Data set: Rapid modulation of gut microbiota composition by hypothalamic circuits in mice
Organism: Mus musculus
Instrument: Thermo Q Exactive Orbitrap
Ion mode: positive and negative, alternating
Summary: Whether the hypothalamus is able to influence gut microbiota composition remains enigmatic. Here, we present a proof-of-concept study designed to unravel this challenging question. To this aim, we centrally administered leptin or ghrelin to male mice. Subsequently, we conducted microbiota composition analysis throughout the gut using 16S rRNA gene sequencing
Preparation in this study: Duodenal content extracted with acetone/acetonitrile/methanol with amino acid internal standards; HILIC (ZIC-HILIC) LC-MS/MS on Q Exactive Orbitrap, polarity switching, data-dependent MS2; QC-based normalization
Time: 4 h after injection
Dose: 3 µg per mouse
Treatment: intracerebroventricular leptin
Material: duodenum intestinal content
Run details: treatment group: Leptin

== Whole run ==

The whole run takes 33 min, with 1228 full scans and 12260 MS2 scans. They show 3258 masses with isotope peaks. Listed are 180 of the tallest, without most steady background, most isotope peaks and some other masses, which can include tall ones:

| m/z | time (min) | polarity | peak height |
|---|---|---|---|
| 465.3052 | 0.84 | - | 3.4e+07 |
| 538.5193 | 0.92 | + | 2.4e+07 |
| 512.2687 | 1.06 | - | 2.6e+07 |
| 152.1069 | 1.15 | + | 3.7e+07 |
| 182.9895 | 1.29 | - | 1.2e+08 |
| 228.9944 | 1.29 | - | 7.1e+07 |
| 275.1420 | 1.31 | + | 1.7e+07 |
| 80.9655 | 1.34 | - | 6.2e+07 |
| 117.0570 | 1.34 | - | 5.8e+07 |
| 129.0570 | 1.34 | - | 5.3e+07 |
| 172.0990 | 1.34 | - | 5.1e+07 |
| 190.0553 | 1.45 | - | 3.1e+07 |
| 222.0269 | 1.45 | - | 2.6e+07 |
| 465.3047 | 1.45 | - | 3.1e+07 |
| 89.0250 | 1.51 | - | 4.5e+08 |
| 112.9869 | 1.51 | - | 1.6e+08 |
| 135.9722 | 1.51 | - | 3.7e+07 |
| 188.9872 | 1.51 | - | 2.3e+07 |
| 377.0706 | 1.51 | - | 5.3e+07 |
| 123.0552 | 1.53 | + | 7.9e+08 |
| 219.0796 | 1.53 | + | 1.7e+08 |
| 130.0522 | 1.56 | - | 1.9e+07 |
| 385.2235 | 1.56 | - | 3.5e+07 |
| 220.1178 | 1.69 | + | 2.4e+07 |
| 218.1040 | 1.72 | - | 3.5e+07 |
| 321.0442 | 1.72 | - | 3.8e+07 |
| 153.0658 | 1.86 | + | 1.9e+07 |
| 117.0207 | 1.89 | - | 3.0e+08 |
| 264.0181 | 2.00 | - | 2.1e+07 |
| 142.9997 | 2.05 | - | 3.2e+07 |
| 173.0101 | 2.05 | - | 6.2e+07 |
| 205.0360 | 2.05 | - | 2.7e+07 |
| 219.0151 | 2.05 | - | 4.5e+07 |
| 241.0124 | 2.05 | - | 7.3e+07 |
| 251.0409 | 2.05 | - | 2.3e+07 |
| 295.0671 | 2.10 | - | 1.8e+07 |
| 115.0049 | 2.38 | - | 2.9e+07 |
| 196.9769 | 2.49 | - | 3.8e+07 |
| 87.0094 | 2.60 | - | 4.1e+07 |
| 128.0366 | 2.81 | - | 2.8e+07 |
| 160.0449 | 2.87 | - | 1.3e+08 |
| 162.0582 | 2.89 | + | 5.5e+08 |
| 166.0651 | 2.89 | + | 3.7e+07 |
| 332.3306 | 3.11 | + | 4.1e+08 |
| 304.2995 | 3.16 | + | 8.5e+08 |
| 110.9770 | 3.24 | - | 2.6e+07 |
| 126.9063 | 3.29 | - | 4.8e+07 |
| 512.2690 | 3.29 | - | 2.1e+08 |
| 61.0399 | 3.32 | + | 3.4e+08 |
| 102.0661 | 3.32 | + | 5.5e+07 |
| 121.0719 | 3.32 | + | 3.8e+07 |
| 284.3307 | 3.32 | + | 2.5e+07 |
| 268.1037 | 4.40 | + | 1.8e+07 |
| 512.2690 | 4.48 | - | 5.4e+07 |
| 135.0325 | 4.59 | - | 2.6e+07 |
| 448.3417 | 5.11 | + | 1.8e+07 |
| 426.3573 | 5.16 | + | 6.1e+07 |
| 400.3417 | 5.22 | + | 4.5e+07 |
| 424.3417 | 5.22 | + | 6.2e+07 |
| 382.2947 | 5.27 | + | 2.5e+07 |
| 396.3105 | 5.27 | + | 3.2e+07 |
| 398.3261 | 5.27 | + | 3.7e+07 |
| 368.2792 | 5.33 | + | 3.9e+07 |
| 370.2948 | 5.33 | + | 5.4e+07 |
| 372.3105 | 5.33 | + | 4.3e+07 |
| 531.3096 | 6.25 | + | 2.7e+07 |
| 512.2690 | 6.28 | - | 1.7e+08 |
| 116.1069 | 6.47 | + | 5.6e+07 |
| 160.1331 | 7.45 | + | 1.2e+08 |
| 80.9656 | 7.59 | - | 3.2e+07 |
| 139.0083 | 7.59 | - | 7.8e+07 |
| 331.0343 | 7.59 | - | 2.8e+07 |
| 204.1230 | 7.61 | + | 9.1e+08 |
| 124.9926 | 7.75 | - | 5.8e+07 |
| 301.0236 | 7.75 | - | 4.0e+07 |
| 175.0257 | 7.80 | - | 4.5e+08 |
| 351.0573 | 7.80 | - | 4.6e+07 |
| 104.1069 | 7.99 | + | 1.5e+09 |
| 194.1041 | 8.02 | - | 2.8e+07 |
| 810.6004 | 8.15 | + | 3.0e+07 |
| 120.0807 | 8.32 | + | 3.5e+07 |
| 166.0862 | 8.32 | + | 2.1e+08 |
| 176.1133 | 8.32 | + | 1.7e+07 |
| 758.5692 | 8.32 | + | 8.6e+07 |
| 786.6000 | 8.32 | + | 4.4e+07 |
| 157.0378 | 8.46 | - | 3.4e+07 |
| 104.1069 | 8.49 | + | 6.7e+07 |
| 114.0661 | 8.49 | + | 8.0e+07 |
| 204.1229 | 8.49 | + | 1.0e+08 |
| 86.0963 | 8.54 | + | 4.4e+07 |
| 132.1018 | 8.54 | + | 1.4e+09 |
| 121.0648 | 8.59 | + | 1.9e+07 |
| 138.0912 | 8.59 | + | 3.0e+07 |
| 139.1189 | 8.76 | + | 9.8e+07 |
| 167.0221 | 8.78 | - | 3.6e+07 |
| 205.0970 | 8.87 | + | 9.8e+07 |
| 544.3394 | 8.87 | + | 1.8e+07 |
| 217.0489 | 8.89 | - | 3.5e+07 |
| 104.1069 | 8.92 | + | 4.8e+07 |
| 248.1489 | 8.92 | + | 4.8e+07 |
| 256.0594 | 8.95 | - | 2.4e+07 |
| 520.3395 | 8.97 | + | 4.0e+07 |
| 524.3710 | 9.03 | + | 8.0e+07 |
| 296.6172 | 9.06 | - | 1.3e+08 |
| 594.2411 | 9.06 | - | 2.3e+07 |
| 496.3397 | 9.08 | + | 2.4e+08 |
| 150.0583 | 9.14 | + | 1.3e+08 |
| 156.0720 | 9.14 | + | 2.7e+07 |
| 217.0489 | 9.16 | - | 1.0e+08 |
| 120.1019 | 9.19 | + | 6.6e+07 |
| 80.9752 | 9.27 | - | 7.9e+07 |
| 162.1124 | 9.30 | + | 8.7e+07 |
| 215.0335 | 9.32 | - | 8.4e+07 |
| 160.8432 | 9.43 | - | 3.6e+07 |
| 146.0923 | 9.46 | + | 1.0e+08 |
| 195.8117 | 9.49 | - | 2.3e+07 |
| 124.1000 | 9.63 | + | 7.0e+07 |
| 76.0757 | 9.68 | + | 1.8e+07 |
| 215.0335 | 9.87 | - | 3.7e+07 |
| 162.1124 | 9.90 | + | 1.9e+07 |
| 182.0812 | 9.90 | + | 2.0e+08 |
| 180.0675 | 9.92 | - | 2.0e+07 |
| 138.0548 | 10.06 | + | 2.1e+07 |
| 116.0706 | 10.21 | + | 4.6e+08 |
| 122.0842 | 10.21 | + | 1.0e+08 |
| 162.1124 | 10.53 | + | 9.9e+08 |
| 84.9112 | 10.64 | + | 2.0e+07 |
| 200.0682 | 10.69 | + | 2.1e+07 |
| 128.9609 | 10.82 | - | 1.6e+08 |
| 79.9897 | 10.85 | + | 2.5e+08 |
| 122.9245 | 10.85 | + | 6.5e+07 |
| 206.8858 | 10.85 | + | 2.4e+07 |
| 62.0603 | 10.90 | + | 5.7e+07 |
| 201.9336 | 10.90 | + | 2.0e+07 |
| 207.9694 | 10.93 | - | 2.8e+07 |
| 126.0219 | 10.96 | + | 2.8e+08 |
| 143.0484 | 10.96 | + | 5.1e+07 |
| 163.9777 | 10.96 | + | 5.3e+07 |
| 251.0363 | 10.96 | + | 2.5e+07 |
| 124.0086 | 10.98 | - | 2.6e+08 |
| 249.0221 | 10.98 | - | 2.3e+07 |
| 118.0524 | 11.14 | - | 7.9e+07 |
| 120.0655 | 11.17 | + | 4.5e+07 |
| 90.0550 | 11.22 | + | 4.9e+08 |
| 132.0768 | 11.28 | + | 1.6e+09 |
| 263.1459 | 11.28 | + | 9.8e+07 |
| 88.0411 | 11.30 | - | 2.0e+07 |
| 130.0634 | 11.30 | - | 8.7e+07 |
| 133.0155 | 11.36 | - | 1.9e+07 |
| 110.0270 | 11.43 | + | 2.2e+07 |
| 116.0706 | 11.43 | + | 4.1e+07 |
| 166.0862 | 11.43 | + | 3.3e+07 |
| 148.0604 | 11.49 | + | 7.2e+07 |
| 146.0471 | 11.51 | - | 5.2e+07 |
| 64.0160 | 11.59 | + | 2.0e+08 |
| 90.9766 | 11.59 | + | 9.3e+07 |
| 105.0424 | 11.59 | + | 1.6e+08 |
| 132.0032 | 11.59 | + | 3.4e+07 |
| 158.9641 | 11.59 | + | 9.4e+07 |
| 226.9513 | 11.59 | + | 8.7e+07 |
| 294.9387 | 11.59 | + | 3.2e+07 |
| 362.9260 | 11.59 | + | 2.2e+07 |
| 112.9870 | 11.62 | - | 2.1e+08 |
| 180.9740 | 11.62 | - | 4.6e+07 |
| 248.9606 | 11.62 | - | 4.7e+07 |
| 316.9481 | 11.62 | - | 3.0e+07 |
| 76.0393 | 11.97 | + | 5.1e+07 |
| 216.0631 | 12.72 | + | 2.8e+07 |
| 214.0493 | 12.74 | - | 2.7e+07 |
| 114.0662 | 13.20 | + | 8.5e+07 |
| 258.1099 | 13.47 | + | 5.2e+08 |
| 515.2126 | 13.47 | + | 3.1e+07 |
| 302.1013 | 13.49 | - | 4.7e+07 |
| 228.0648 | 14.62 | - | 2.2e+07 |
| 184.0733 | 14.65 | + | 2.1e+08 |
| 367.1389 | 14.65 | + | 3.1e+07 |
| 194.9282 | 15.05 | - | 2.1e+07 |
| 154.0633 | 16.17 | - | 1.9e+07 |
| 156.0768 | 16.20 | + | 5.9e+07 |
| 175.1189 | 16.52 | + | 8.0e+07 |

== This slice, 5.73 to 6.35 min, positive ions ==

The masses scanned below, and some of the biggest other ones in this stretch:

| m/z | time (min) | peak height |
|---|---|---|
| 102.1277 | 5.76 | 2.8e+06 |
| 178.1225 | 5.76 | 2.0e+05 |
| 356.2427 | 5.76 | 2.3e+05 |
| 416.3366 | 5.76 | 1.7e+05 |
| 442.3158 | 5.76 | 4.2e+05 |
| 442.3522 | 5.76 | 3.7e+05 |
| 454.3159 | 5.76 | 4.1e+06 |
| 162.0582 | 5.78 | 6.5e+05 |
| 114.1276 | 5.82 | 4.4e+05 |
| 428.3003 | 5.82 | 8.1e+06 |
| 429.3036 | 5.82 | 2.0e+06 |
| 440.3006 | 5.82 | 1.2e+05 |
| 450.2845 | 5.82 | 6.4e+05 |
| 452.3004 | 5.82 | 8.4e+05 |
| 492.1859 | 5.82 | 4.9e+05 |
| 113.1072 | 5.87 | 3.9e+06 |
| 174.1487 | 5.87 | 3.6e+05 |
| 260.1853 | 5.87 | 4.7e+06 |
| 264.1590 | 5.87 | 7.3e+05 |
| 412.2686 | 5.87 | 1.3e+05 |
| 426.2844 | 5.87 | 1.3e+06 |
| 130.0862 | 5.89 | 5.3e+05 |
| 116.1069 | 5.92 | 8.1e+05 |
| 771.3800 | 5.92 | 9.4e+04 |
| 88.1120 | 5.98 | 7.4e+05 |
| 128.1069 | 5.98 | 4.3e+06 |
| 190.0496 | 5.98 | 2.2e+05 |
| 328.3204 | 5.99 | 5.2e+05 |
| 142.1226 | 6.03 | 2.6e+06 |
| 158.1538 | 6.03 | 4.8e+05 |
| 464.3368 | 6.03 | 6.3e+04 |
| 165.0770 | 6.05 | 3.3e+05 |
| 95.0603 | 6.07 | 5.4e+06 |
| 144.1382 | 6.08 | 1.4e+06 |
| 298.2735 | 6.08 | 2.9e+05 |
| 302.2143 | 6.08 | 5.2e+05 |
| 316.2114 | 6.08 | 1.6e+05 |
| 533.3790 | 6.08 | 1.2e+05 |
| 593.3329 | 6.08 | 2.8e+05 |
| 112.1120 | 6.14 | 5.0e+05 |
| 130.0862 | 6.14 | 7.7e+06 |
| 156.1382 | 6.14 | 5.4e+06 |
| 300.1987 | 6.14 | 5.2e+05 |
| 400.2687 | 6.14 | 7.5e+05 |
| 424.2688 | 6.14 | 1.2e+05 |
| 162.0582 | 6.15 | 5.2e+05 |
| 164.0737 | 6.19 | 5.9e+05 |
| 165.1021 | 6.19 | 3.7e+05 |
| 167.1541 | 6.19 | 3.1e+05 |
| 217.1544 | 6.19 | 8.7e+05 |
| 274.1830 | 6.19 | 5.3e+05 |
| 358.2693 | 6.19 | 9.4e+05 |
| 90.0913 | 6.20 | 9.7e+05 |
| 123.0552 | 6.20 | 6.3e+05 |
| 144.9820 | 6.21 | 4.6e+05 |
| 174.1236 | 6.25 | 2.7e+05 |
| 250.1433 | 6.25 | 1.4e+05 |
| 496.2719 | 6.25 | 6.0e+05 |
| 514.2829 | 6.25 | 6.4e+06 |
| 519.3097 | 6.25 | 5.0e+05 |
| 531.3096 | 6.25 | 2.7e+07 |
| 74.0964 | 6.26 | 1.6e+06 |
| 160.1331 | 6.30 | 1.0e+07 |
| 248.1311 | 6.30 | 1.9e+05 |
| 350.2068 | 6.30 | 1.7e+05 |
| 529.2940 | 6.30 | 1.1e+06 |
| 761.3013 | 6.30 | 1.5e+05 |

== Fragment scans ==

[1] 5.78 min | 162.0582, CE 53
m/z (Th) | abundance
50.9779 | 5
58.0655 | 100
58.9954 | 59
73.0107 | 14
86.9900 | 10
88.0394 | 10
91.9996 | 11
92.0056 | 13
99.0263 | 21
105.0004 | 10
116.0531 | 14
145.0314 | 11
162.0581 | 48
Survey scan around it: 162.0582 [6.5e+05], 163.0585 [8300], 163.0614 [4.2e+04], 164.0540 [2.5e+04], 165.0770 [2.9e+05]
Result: Likely formula C6H11NO2S ([M+H]+, ion C6H12NO2S+). Likely class: Carboxylic acids and derivatives.
Peak formulas, by exact mass: m/z 58.0655 C3H8N+; m/z 58.9954 C2H3S+; m/z 73.0107 C3H5S+; m/z 86.9900 C3H3OS+; m/z 88.0394 C3H6NO2+; m/z 99.0263 C5H7S+; m/z 105.0004 C3H5O2S+; m/z 116.0531 C5H10NS+; m/z 145.0314 C6H9O2S+; m/z 162.0581 precursor
Possible structures for C6H11NO2S [M+H]+ (probability): CC1(C)NC(C(=O)O)CS1: 29%; 2-ethyl-1,3-thiazolidine-4-carboxylic acid, CCC1NC(C(=O)O)CS1: 24%; 6-methylthiomorpholine-3-carboxylic acid, CC1CNC(C(=O)O)CS1: 4%; not listed: 43%

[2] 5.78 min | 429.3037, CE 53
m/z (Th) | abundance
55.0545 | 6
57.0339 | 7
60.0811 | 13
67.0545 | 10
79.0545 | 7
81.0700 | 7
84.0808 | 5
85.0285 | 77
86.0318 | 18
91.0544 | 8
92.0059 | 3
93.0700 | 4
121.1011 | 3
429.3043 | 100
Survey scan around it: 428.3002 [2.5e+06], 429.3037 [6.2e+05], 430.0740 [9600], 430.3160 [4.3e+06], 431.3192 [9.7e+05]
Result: A weak lead: CAR 16:2;O2, C23H41NO6, [M+H]+. What was isolated is the M+1 isotope of that ion.

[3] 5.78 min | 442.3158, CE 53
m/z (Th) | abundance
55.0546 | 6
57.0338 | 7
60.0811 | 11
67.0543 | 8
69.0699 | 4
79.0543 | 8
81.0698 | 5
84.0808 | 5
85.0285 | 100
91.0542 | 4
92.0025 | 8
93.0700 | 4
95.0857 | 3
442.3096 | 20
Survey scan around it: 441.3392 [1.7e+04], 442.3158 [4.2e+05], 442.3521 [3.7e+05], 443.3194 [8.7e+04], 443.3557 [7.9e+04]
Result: acylcarnitine; CAR 17:2;O2; C24H43NO6; [M+H]+. The places of the oxygens and of any double bond are not determined.
Peak formulas, by exact mass: m/z 55.0546 C4H7+; m/z 57.0338 C3H5O+; m/z 60.0811 C3H10N+; m/z 67.0543 C5H7+; m/z 69.0699 C5H9+; m/z 79.0543 C6H7+; m/z 81.0698 C6H9+; m/z 84.0808 C5H10N+; m/z 85.0285 C4H5O2+

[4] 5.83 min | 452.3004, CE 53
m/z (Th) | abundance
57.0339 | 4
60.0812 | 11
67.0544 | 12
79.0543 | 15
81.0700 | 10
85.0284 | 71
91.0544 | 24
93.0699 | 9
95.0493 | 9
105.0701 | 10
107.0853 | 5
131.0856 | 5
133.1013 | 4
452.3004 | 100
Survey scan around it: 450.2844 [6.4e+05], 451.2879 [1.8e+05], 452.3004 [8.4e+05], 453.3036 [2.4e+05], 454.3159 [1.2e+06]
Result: Lipid: CAR 18:4;O2 (C25H41NO6, [M+H]+). The places of the oxygens and of any double bond are not determined.
Peak formulas, by exact mass: m/z 57.0339 C3H5O+; m/z 60.0812 C3H10N+; m/z 67.0544 C5H7+; m/z 79.0543 C6H7+; m/z 81.0700 C6H9+; m/z 85.0284 C4H5O2+; m/z 91.0544 C7H7+; m/z 93.0699 C7H9+; m/z 95.0493 C6H7O+; m/z 105.0701 C8H9+; m/z 107.0853 C8H11+; m/z 131.0856 C10H11+; m/z 133.1013 C10H13+; m/z 452.3004 precursor

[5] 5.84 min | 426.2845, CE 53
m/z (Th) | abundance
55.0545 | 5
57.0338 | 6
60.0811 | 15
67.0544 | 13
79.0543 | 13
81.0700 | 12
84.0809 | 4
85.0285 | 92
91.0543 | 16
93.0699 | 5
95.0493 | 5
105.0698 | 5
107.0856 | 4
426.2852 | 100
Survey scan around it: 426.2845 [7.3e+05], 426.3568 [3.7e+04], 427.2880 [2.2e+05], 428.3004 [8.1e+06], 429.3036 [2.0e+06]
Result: acylcarnitine; CAR 16:3;O2; C23H39NO6; [M+H]+.
Peak formulas, by exact mass: m/z 55.0545 C4H7+; m/z 57.0338 C3H5O+; m/z 60.0811 C3H10N+; m/z 67.0544 C5H7+; m/z 79.0543 C6H7+; m/z 81.0700 C6H9+; m/z 84.0809 C5H10N+; m/z 85.0285 C4H5O2+; m/z 91.0543 C7H7+; m/z 93.0699 C7H9+; m/z 95.0493 C6H7O+; m/z 105.0698 C8H9+; m/z 107.0856 C8H11+; m/z 426.2852 precursor

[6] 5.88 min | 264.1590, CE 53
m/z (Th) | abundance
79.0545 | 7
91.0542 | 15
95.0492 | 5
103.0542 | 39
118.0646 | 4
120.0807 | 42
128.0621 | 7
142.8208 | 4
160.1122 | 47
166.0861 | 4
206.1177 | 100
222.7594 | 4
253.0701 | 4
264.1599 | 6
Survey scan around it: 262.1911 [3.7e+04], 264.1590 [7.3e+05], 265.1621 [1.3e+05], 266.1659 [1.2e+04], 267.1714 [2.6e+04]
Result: Ion formula C15H22NO3+; adduct and structure open. Likely class: Carboxylic acids and derivatives.
Peak formulas, by exact mass: m/z 79.0545 C6H7+; m/z 91.0542 C7H7+; m/z 95.0492 C6H7O+; m/z 103.0542 C8H7+; m/z 118.0646 C8H8N+; m/z 120.0807 C8H10N+; m/z 160.1122 C11H14N+; m/z 166.0861 C9H12NO2+; m/z 206.1177 C12H16NO2+; m/z 264.1599 precursor

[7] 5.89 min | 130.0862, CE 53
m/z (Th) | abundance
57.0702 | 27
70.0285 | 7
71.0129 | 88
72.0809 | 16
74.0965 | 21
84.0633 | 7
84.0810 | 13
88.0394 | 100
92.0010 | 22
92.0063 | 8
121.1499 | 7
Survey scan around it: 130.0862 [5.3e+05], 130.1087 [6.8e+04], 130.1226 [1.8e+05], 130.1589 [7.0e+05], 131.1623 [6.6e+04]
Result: Likely formula C6H11NO2 ([M+H]+, ion C6H12NO2+).
Peak formulas, by exact mass: m/z 57.0702 C4H9+; m/z 70.0285 C3H4NO+; m/z 71.0129 C3H3O2+; m/z 72.0809 C4H10N+; m/z 74.0965 C4H12N+; m/z 84.0810 C5H10N+; m/z 88.0394 C3H6NO2+
Possible structures for C6H11NO2 [M+H]+ (probability): CC(C)NC(=O)C=CO (in silico): 9%; 3-propoxyprop-2-enamide, CCCOC=CC(N)=O: 3%; 3-hydroxy-N-propylprop-2-enamide, CCCNC(=O)C=CO: 3%; not listed: 85%

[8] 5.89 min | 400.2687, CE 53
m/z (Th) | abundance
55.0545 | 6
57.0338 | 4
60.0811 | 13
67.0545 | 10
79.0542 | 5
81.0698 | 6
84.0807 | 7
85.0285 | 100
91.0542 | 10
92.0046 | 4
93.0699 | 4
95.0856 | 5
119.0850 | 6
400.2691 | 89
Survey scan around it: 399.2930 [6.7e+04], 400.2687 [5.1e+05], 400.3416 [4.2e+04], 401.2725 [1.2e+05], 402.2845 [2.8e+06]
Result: CAR 14:2;O2, C21H37NO6, [M+H]+; acylcarnitine by its class-specific fragments. The places of the oxygens and of any double bond are not determined.
Peak formulas, by exact mass: m/z 55.0545 C4H7+; m/z 60.0811 C3H10N+; m/z 67.0545 C5H7+; m/z 79.0542 C6H7+; m/z 81.0698 C6H9+; m/z 84.0807 C5H10N+; m/z 85.0285 C4H5O2+; m/z 91.0542 C7H7+; m/z 93.0699 C7H9+; m/z 95.0856 C7H11+; m/z 119.0850 C9H11+; m/z 400.2691 precursor

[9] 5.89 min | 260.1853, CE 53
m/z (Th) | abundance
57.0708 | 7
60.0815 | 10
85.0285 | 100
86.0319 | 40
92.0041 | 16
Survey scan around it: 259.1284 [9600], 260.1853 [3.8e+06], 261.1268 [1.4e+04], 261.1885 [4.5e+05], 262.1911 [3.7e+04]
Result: Ion formula C13H26NO4+; adduct and structure open. Likely class: Fatty Acyls.
Peak formulas, by exact mass: m/z 57.0708 C4H9+; m/z 60.0815 C3H10N+; m/z 85.0285 C4H5O2+

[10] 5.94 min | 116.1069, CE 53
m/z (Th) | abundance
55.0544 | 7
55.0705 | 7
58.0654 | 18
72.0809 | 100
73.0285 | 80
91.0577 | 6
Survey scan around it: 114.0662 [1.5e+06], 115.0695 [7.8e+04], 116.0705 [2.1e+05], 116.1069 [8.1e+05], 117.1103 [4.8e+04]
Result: Ion formula C6H14NO+; adduct and structure open.
Peak formulas, by exact mass: m/z 55.0544 C4H7+; m/z 58.0654 C3H8N+; m/z 72.0809 C4H10N+

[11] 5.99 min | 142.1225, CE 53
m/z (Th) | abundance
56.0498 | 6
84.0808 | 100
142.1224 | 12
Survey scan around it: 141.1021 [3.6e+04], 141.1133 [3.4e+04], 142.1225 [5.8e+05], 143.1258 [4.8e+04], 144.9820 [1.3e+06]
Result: Likely formula C8H15NO ([M+H]+, ion C8H16NO+).
Peak formulas, by exact mass: m/z 56.0498 C3H6N+; m/z 84.0808 C5H10N+; m/z 142.1224 precursor
Possible structures for C8H15NO [M+H]+ (probability): Pelletierine, CC(=O)CC1CCCCN1: 42%; Hygrine, CC(=O)CC1CCCN1C: 7%; 3-prop-2-enoxypiperidine, C=CCOC1CCCNC1: 5%; not listed: 46%

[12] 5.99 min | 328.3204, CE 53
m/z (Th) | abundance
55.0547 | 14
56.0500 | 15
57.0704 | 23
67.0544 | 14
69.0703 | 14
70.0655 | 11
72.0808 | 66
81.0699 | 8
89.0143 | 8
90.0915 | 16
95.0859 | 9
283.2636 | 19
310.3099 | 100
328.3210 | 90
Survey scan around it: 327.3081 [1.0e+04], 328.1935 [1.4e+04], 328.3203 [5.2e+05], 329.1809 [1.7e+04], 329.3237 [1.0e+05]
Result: Likely formula C20H41NO2 ([M+H]+, ion C20H42NO2+). This scan alone may not settle the call.
Peak formulas, by exact mass: m/z 55.0547 C4H7+; m/z 56.0500 C3H6N+; m/z 57.0704 C4H9+; m/z 67.0544 C5H7+; m/z 69.0703 C5H9+; m/z 70.0655 C4H8N+; m/z 72.0808 C4H10N+; m/z 81.0699 C6H9+; m/z 90.0915 C4H12NO+; m/z 95.0859 C7H11+; m/z 283.2636 C18H35O2+; m/z 310.3099 C20H40NO+; m/z 328.3210 precursor
Possible structures for C20H41NO2 [M+H]+ (probability): 2-(dimethylamino)ethyl hexadecanoate, CCCCCCCCCCCCCCCC(=O)OCCN(C)C: 15%; 1-(dimethylamino)ethyl hexadecanoate, CCCCCCCCCCCCCCCC(=O)OC(C)N(C)C: 8%; not listed: 77%

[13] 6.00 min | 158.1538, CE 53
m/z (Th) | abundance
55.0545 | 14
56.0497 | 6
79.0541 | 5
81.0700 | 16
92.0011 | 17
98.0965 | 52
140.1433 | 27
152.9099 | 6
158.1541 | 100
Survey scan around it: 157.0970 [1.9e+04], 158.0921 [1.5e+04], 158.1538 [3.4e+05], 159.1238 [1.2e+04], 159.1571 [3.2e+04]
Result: [M+H]+ of C9H19NO; best candidate, uncertain: Pinidinol, CC(O)CC1CCCC(C)N1. Likely class: Piperidines.
Peak formulas, by exact mass: m/z 55.0545 C4H7+; m/z 56.0497 C3H6N+; m/z 79.0541 C6H7+; m/z 81.0700 C6H9+; m/z 98.0965 C6H12N+; m/z 140.1433 C9H18N+; m/z 158.1541 precursor
Possible structures for C9H19NO [M+H]+ (probability): Pinidinol, CC(O)CC1CCCC(C)N1: 68%; 1-(azepan-2-yl)propan-2-ol, CC(O)CC1CCCCCN1: 4%; 1-[(2R,6R)-6-methylpiperidin-2-yl]propan-1-ol, CCC(O)C1CCCC(C)N1: 4%; not listed: 24%

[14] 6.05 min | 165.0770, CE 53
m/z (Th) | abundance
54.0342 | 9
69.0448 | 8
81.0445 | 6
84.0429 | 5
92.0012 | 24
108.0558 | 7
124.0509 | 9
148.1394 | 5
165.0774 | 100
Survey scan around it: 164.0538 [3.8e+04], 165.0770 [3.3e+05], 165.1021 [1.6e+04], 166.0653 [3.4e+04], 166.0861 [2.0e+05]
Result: Ion formula C7H9N4O+; adduct and structure open.
Peak formulas, by exact mass: m/z 54.0342 C3H4N+; m/z 69.0448 C3H5N2+; m/z 81.0445 C4H5N2+; m/z 92.0012 C4N2O+•; m/z 108.0558 C5H6N3+; m/z 124.0509 C5H6N3O+; m/z 165.0774 precursor

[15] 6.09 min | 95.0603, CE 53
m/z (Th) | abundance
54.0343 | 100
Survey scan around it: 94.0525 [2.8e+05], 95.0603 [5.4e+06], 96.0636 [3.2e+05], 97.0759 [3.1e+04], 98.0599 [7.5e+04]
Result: Ion formula C5H7N2+; adduct and structure open.
Peak formulas, by exact mass: m/z 54.0343 C3H4N+

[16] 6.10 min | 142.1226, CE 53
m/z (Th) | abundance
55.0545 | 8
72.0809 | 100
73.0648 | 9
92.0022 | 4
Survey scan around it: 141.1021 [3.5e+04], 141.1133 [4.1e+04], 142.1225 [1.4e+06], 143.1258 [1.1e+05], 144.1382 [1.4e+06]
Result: Ion formula C8H16NO+; adduct and structure open.
Peak formulas, by exact mass: m/z 55.0545 C4H7+; m/z 72.0809 C4H10N+; m/z 73.0648 C4H9O+

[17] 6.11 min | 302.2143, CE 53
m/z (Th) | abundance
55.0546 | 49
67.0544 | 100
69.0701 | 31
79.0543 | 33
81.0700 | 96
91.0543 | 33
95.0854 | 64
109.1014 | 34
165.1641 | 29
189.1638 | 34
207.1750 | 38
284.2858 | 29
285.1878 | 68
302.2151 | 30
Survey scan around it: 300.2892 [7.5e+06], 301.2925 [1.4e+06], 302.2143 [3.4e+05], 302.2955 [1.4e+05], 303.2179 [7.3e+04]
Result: Ion formula probably C16H32NO2S+.
Peak formulas, by exact mass: m/z 55.0546 C4H7+; m/z 67.0544 C5H7+; m/z 69.0701 C5H9+; m/z 79.0543 C6H7+; m/z 81.0700 C6H9+; m/z 91.0543 C7H7+; m/z 95.0854 C7H11+; m/z 109.1014 C8H13+; m/z 165.1641 C12H21+; m/z 189.1638 C14H21+; m/z 207.1750 C14H23O+; m/z 285.1878 C16H29O2S+; m/z 302.2151 precursor

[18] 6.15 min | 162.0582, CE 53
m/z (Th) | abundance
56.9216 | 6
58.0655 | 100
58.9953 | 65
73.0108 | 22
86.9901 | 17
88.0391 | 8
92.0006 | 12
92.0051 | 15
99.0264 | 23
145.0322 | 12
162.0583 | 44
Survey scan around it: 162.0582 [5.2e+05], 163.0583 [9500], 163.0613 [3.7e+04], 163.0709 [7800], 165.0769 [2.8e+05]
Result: Ion formula C6H12NO2S+; adduct and structure open. Likely class: Carboxylic acids and derivatives.
Peak formulas, by exact mass: m/z 58.0655 C3H8N+; m/z 58.9953 C2H3S+; m/z 73.0108 C3H5S+; m/z 86.9901 C3H3OS+; m/z 88.0391 C3H6NO2+; m/z 99.0264 C5H7S+; m/z 145.0322 C6H9O2S+; m/z 162.0583 precursor

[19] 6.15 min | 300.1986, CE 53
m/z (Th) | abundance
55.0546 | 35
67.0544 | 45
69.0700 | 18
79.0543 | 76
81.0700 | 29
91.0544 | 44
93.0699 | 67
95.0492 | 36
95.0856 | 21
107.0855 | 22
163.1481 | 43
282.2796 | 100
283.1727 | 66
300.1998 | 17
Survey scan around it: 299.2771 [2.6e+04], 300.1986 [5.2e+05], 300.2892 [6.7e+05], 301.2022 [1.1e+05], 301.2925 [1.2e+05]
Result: Ion formula C16H30NO2S+; adduct and structure open. The spectrum may be mixed.
Peak formulas, by exact mass: m/z 55.0546 C4H7+; m/z 67.0544 C5H7+; m/z 69.0700 C5H9+; m/z 79.0543 C6H7+; m/z 81.0700 C6H9+; m/z 91.0544 C7H7+; m/z 93.0699 C7H9+; m/z 95.0492 C6H7O+; m/z 95.0856 C7H11+; m/z 107.0855 C8H11+; m/z 163.1481 C12H19+; m/z 283.1727 C16H27O2S+; m/z 300.1998 precursor

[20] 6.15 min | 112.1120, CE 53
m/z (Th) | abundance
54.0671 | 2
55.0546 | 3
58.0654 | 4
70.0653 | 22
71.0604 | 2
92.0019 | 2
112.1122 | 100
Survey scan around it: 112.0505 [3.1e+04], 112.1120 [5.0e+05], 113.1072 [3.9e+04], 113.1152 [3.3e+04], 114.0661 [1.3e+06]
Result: Ion formula C7H14N+; adduct and structure open.
Peak formulas, by exact mass: m/z 55.0546 C4H7+; m/z 58.0654 C3H8N+; m/z 70.0653 C4H8N+; m/z 112.1122 precursor

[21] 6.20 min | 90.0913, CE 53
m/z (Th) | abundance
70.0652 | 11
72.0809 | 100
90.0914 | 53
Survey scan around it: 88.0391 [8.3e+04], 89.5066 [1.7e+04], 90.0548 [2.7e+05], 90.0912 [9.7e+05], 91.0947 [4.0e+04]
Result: [M+H]+ of C4H11NO, probably Dimethylethanolamine, CN(C)CCO.
Peak formulas, by exact mass: m/z 72.0809 C4H10N+; m/z 90.0914 precursor
Possible structures for C4H11NO [M+H]+ (probability): Dimethylethanolamine, CN(C)CCO: 77%; not listed: 23%

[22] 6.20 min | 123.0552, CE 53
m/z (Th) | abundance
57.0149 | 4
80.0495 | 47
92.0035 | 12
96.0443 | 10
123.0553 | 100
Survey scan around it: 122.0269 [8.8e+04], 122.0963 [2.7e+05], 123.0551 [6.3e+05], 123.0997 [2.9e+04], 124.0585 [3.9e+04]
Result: [M+H]+ of C6H6N2O; a weak lead is Isonicotinamide, NC(=O)c1ccncc1 or something close to it.
Peak formulas, by exact mass: m/z 80.0495 C5H6N+; m/z 96.0443 C5H6NO+; m/z 123.0553 precursor

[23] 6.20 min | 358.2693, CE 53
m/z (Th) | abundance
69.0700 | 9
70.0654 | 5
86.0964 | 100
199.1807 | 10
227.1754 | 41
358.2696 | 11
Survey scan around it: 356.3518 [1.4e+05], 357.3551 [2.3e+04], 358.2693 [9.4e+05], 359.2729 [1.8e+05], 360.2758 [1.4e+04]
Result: Likely formula C18H35N3O4 ([M+H]+, ion C18H36N3O4+).
Peak formulas, by exact mass: m/z 69.0700 C5H9+; m/z 70.0654 C4H8N+; m/z 86.0964 C5H12N+; m/z 199.1807 C11H23N2O+; m/z 227.1754 C12H23N2O2+; m/z 358.2696 precursor
Possible structures for C18H35N3O4 [M+H]+ (probability): Leu-leu-leu, CC(C)CC(N)C(=O)NC(CC(C)C)C(=O)NC(CC(C)C)C(=O)O: 15%; Ile-Ile-Ile, CCC(C)C(N)C(=O)NC(C(=O)NC(C(=O)O)C(C)CC)C(C)CC: 4%; not listed: 81%

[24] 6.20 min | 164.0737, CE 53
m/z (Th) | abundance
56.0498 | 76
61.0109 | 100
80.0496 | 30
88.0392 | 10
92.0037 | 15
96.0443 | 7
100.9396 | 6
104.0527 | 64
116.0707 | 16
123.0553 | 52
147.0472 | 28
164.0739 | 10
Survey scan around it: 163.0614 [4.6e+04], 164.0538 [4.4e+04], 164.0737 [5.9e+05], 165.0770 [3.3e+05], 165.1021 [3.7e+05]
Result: C6H13NO2S, [M+H]+: Methionine methyl ester or an isomer (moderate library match). COC(=O)C(N)CCSC.
Peak formulas, by exact mass: m/z 56.0498 C3H6N+; m/z 61.0109 C2H5S+; m/z 88.0392 C3H6NO2+; m/z 104.0527 C4H10NS+; m/z 116.0707 C5H10NO2+; m/z 147.0472 C6H11O2S+; m/z 164.0739 precursor

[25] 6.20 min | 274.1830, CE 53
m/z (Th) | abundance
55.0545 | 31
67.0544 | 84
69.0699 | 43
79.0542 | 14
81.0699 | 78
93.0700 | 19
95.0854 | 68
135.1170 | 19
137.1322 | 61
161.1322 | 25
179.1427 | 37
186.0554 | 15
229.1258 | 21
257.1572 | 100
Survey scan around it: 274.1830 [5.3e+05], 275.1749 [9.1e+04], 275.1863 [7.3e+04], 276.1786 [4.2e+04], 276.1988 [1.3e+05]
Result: Ion formula C14H28NO2S+; adduct and structure open.
Peak formulas, by exact mass: m/z 55.0545 C4H7+; m/z 67.0544 C5H7+; m/z 69.0699 C5H9+; m/z 79.0542 C6H7+; m/z 81.0699 C6H9+; m/z 93.0700 C7H9+; m/z 95.0854 C7H11+; m/z 135.1170 C10H15+; m/z 137.1322 C10H17+; m/z 161.1322 C12H17+; m/z 179.1427 C12H19O+; m/z 229.1258 C12H21O2S+; m/z 257.1572 C14H25O2S+

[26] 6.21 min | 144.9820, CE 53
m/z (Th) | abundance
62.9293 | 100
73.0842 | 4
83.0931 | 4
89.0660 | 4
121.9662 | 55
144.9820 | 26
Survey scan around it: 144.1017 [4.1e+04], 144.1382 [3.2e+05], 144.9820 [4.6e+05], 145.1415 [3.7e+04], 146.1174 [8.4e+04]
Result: Likely inorganic or metal-containing ion.

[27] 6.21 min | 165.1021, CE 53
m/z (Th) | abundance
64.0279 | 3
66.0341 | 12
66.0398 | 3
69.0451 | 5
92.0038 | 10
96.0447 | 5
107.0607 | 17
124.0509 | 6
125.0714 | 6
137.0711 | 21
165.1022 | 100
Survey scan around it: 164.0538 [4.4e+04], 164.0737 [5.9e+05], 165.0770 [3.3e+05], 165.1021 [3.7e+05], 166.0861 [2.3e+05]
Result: Ion formula C9H13N2O+; adduct and structure open.
Peak formulas, by exact mass: m/z 66.0341 C4H4N+; m/z 69.0451 C3H5N2+; m/z 96.0447 C5H6NO+; m/z 107.0607 C6H7N2+; m/z 125.0714 C6H9N2O+; m/z 137.0711 C7H9N2O+; m/z 165.1022 precursor

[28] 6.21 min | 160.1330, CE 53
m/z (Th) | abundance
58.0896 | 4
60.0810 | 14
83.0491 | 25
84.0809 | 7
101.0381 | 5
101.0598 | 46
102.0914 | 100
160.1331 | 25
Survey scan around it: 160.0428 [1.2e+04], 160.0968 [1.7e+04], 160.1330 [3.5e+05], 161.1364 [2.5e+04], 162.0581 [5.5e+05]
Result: Ion formula C8H18NO2+; adduct and structure open.
Peak formulas, by exact mass: m/z 60.0810 C3H10N+; m/z 83.0491 C5H7O+; m/z 84.0809 C5H10N+; m/z 101.0598 C5H9O2+; m/z 102.0914 C5H12NO+; m/z 160.1331 precursor

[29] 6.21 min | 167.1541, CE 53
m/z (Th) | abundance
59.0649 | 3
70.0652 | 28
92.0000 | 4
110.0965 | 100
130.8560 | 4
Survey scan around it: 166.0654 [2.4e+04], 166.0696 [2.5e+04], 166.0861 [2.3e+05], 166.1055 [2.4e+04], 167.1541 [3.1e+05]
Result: Ion formula C10H19N2+; adduct and structure open.
Peak formulas, by exact mass: m/z 70.0652 C4H8N+; m/z 110.0965 C7H12N+

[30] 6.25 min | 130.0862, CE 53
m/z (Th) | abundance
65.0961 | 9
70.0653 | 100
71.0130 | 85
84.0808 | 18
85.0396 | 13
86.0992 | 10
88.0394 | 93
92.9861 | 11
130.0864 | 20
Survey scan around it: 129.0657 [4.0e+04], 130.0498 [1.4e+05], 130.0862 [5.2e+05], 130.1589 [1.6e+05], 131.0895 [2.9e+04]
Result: Ion formula C6H12NO2+; adduct and structure open. May be an in-source fragment.
Peak formulas, by exact mass: m/z 70.0653 C4H8N+; m/z 71.0130 C3H3O2+; m/z 84.0808 C5H10N+; m/z 88.0394 C3H6NO2+; m/z 130.0864 precursor

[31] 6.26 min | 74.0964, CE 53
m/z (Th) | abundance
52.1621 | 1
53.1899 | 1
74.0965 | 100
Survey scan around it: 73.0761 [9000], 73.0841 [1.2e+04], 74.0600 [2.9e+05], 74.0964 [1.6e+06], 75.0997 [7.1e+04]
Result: Ion formula C4H12N+; adduct and structure open. This scan alone may not settle the call.

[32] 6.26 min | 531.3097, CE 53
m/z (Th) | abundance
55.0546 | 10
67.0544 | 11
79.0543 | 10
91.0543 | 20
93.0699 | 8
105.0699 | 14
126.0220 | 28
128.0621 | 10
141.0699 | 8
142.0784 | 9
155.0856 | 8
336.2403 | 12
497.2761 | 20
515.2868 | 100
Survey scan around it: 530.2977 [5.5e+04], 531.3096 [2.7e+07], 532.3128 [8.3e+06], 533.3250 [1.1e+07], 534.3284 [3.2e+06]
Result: Ion formula probably C26H47N2O7S+. Another ion of the same compound would help confirm this.

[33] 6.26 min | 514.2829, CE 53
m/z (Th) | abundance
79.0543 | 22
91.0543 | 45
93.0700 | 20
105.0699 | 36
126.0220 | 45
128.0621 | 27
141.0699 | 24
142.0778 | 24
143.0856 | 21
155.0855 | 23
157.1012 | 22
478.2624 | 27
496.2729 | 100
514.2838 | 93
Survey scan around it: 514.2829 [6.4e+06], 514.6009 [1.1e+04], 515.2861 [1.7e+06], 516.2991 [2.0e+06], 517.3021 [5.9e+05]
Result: Appears at about the same time as scan 32, and the two masses fit one molecule, C26H43NO7S, as [M+NH4]+ there and [M+H]+ here. [M+H]+ of C26H43NO7S; a weak lead is CC(CCC(=O)NCCS(=O)(=O)O)C1CCC2C3C(O)CC4CC(O)CCC4(C)C3CC(=O)C12C or something close to it. Likely class: Steroids and steroid derivatives.
Peak formulas, by exact mass: m/z 79.0543 C6H7+; m/z 91.0543 C7H7+; m/z 93.0700 C7H9+; m/z 105.0699 C8H9+; m/z 126.0220 C2H8NO3S+; m/z 128.0621 C10H8+•; m/z 141.0699 C11H9+; m/z 142.0778 C11H10+•; m/z 143.0856 C11H11+; m/z 155.0855 C12H11+; m/z 157.1012 C12H13+; m/z 478.2624 C26H40NO5S+; m/z 496.2729 C26H42NO6S+; m/z 514.2838 precursor

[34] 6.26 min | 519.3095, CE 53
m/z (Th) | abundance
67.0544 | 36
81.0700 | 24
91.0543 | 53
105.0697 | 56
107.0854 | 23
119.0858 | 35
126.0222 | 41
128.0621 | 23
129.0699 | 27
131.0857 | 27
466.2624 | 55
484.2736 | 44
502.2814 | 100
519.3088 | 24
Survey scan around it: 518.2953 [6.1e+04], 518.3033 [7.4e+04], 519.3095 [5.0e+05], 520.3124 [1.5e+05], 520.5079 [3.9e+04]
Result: Likely formula C25H43NO7S ([M+NH4]+, ion C25H47N2O7S+).
Peak formulas, by exact mass: m/z 67.0544 C5H7+; m/z 81.0700 C6H9+; m/z 91.0543 C7H7+; m/z 105.0697 C8H9+; m/z 107.0854 C8H11+; m/z 119.0858 C9H11+; m/z 126.0222 C2H8NO3S+; m/z 128.0621 C10H8+•; m/z 129.0699 C10H9+; m/z 131.0857 C10H11+; m/z 466.2624 C25H40NO5S+; m/z 484.2736 C25H42NO6S+; m/z 519.3088 precursor

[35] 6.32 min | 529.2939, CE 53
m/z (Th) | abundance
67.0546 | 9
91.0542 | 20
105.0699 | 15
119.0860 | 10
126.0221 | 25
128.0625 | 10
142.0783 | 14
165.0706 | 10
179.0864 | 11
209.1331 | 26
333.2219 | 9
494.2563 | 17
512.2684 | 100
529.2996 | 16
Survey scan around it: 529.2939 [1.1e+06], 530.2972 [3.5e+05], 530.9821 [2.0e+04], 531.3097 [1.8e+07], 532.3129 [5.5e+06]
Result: Ion formula probably C26H45N2O7S+.
Peak formulas, by exact mass: m/z 67.0546 C5H7+; m/z 91.0542 C7H7+; m/z 105.0699 C8H9+; m/z 119.0860 C9H11+; m/z 126.0221 C2H8NO3S+; m/z 128.0625 C10H8+•; m/z 142.0783 C11H10+•; m/z 165.0706 C13H9+; m/z 179.0864 C14H11+; m/z 209.1331 C16H17+; m/z 494.2563 C26H40NO6S+; m/z 512.2684 C26H42NO7S+; m/z 529.2996 precursor

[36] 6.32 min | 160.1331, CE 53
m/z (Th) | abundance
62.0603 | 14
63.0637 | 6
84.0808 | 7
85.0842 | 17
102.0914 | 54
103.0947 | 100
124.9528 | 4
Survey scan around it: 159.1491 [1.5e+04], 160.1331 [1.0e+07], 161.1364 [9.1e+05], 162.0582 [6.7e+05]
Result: Ion formula C8H18NO2+; adduct and structure open. Some main peaks are unassigned, so the spectrum may be mixed.

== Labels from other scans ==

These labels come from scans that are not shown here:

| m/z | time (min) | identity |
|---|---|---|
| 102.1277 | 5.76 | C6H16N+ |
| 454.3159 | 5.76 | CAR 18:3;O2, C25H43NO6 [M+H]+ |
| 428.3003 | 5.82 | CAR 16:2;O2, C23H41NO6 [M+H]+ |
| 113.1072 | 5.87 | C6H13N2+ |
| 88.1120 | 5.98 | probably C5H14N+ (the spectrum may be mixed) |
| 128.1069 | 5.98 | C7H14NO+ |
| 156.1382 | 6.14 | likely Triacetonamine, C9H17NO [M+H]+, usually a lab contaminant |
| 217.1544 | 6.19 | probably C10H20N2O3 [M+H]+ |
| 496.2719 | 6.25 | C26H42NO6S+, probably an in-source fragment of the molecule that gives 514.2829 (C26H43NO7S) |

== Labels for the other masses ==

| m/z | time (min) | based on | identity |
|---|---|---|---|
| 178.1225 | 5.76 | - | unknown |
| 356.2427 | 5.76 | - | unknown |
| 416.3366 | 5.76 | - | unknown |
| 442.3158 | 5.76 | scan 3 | CAR 17:2;O2, C24H43NO6 [M+H]+ |
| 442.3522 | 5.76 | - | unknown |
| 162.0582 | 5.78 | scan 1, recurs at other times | probably C6H11NO2S [M+H]+ (perhaps background, or a peak's tail) |
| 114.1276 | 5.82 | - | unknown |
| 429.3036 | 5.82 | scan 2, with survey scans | probably an isotope peak of 428.3003 |
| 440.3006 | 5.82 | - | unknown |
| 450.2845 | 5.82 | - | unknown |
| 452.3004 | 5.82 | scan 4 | CAR 18:4;O2, C25H41NO6 [M+H]+ |
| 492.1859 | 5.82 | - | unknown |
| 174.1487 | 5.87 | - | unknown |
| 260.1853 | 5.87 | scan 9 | C13H26NO4+ |
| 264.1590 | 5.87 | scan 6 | C15H22NO3+ |
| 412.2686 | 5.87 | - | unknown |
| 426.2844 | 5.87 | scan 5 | CAR 16:3;O2, C23H39NO6 [M+H]+ |
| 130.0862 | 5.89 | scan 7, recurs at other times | probably C6H11NO2 [M+H]+ (perhaps background, or a peak's tail) |
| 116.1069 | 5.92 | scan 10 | C6H14NO+ |
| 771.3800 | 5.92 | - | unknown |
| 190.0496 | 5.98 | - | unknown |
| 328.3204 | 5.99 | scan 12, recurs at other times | probably C20H41NO2 [M+H]+ (perhaps background, or a peak's tail) |
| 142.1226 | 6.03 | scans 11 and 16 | probably C8H15NO [M+H]+ |
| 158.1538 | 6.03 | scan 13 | tentatively Pinidinol, C9H19NO [M+H]+ |
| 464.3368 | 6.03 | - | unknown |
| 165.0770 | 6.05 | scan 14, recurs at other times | C7H9N4O+ (perhaps background, or a peak's tail) |
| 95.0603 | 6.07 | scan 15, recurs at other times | C5H7N2+ (perhaps background, or a peak's tail) |
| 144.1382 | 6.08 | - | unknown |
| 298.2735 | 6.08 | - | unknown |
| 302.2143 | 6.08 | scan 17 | tentatively C16H32NO2S+ |
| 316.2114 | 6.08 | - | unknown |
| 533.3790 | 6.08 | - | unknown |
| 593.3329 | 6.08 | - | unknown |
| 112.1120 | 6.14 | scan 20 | C7H14N+ |
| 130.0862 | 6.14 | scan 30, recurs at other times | C6H12NO2+ (perhaps background, or a peak's tail) |
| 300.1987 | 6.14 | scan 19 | C16H30NO2S+ (the spectrum may be mixed) |
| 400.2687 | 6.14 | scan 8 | CAR 14:2;O2, C21H37NO6 [M+H]+ |
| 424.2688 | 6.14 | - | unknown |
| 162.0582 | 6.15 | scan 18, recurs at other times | C6H12NO2S+ (perhaps background, or a peak's tail) |
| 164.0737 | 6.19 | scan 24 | tentatively Methionine methyl ester or an isomer, C6H13NO2S [M+H]+ |
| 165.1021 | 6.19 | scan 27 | C9H13N2O+ |
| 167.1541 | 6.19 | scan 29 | C10H19N2+ |
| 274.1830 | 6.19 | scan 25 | C14H28NO2S+ |
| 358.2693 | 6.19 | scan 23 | probably C18H35N3O4 [M+H]+ |
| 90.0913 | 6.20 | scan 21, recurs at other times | likely Dimethylethanolamine, C4H11NO [M+H]+ (perhaps background, or a peak's tail) |
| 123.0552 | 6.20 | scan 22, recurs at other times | tentatively Isonicotinamide or an isomer, C6H6N2O [M+H]+ (perhaps background, or a peak's tail) |
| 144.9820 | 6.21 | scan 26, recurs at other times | probably an inorganic or metal-containing ion (perhaps background, or a peak's tail) |
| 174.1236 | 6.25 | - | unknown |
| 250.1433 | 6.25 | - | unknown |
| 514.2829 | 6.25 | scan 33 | tentatively CC(CCC(=O)NCCS(=O)(=O)O)C1CCC2C3C(O)CC4CC(O)CCC4(C)C3CC(=O)C12C or an isomer, C26H43NO7S [M+H]+ |
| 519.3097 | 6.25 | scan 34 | probably C25H43NO7S [M+NH4]+ |
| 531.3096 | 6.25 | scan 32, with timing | probably [M+NH4]+ of the molecule that gives 514.2829 (C26H43NO7S) |
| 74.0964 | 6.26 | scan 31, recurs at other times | probably C4H12N+ (perhaps background, or a peak's tail) |
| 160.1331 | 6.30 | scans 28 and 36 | C8H18NO2+ |
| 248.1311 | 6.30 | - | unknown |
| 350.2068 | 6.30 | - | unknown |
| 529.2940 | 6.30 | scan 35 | tentatively C26H45N2O7S+ |
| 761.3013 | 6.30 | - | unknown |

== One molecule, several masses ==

- At 6.25 min, 3 masses probably come from one molecule, tentatively CC(CCC(=O)NCCS(=O)(=O)O)C1CCC2C3C(O)CC4CC(O)CCC4(C)C3CC(=O)C12C or an isomer (C26H43NO7S): 514.2829 [M+H]+, 531.3096 [M+NH4]+ and 496.2719 fragment.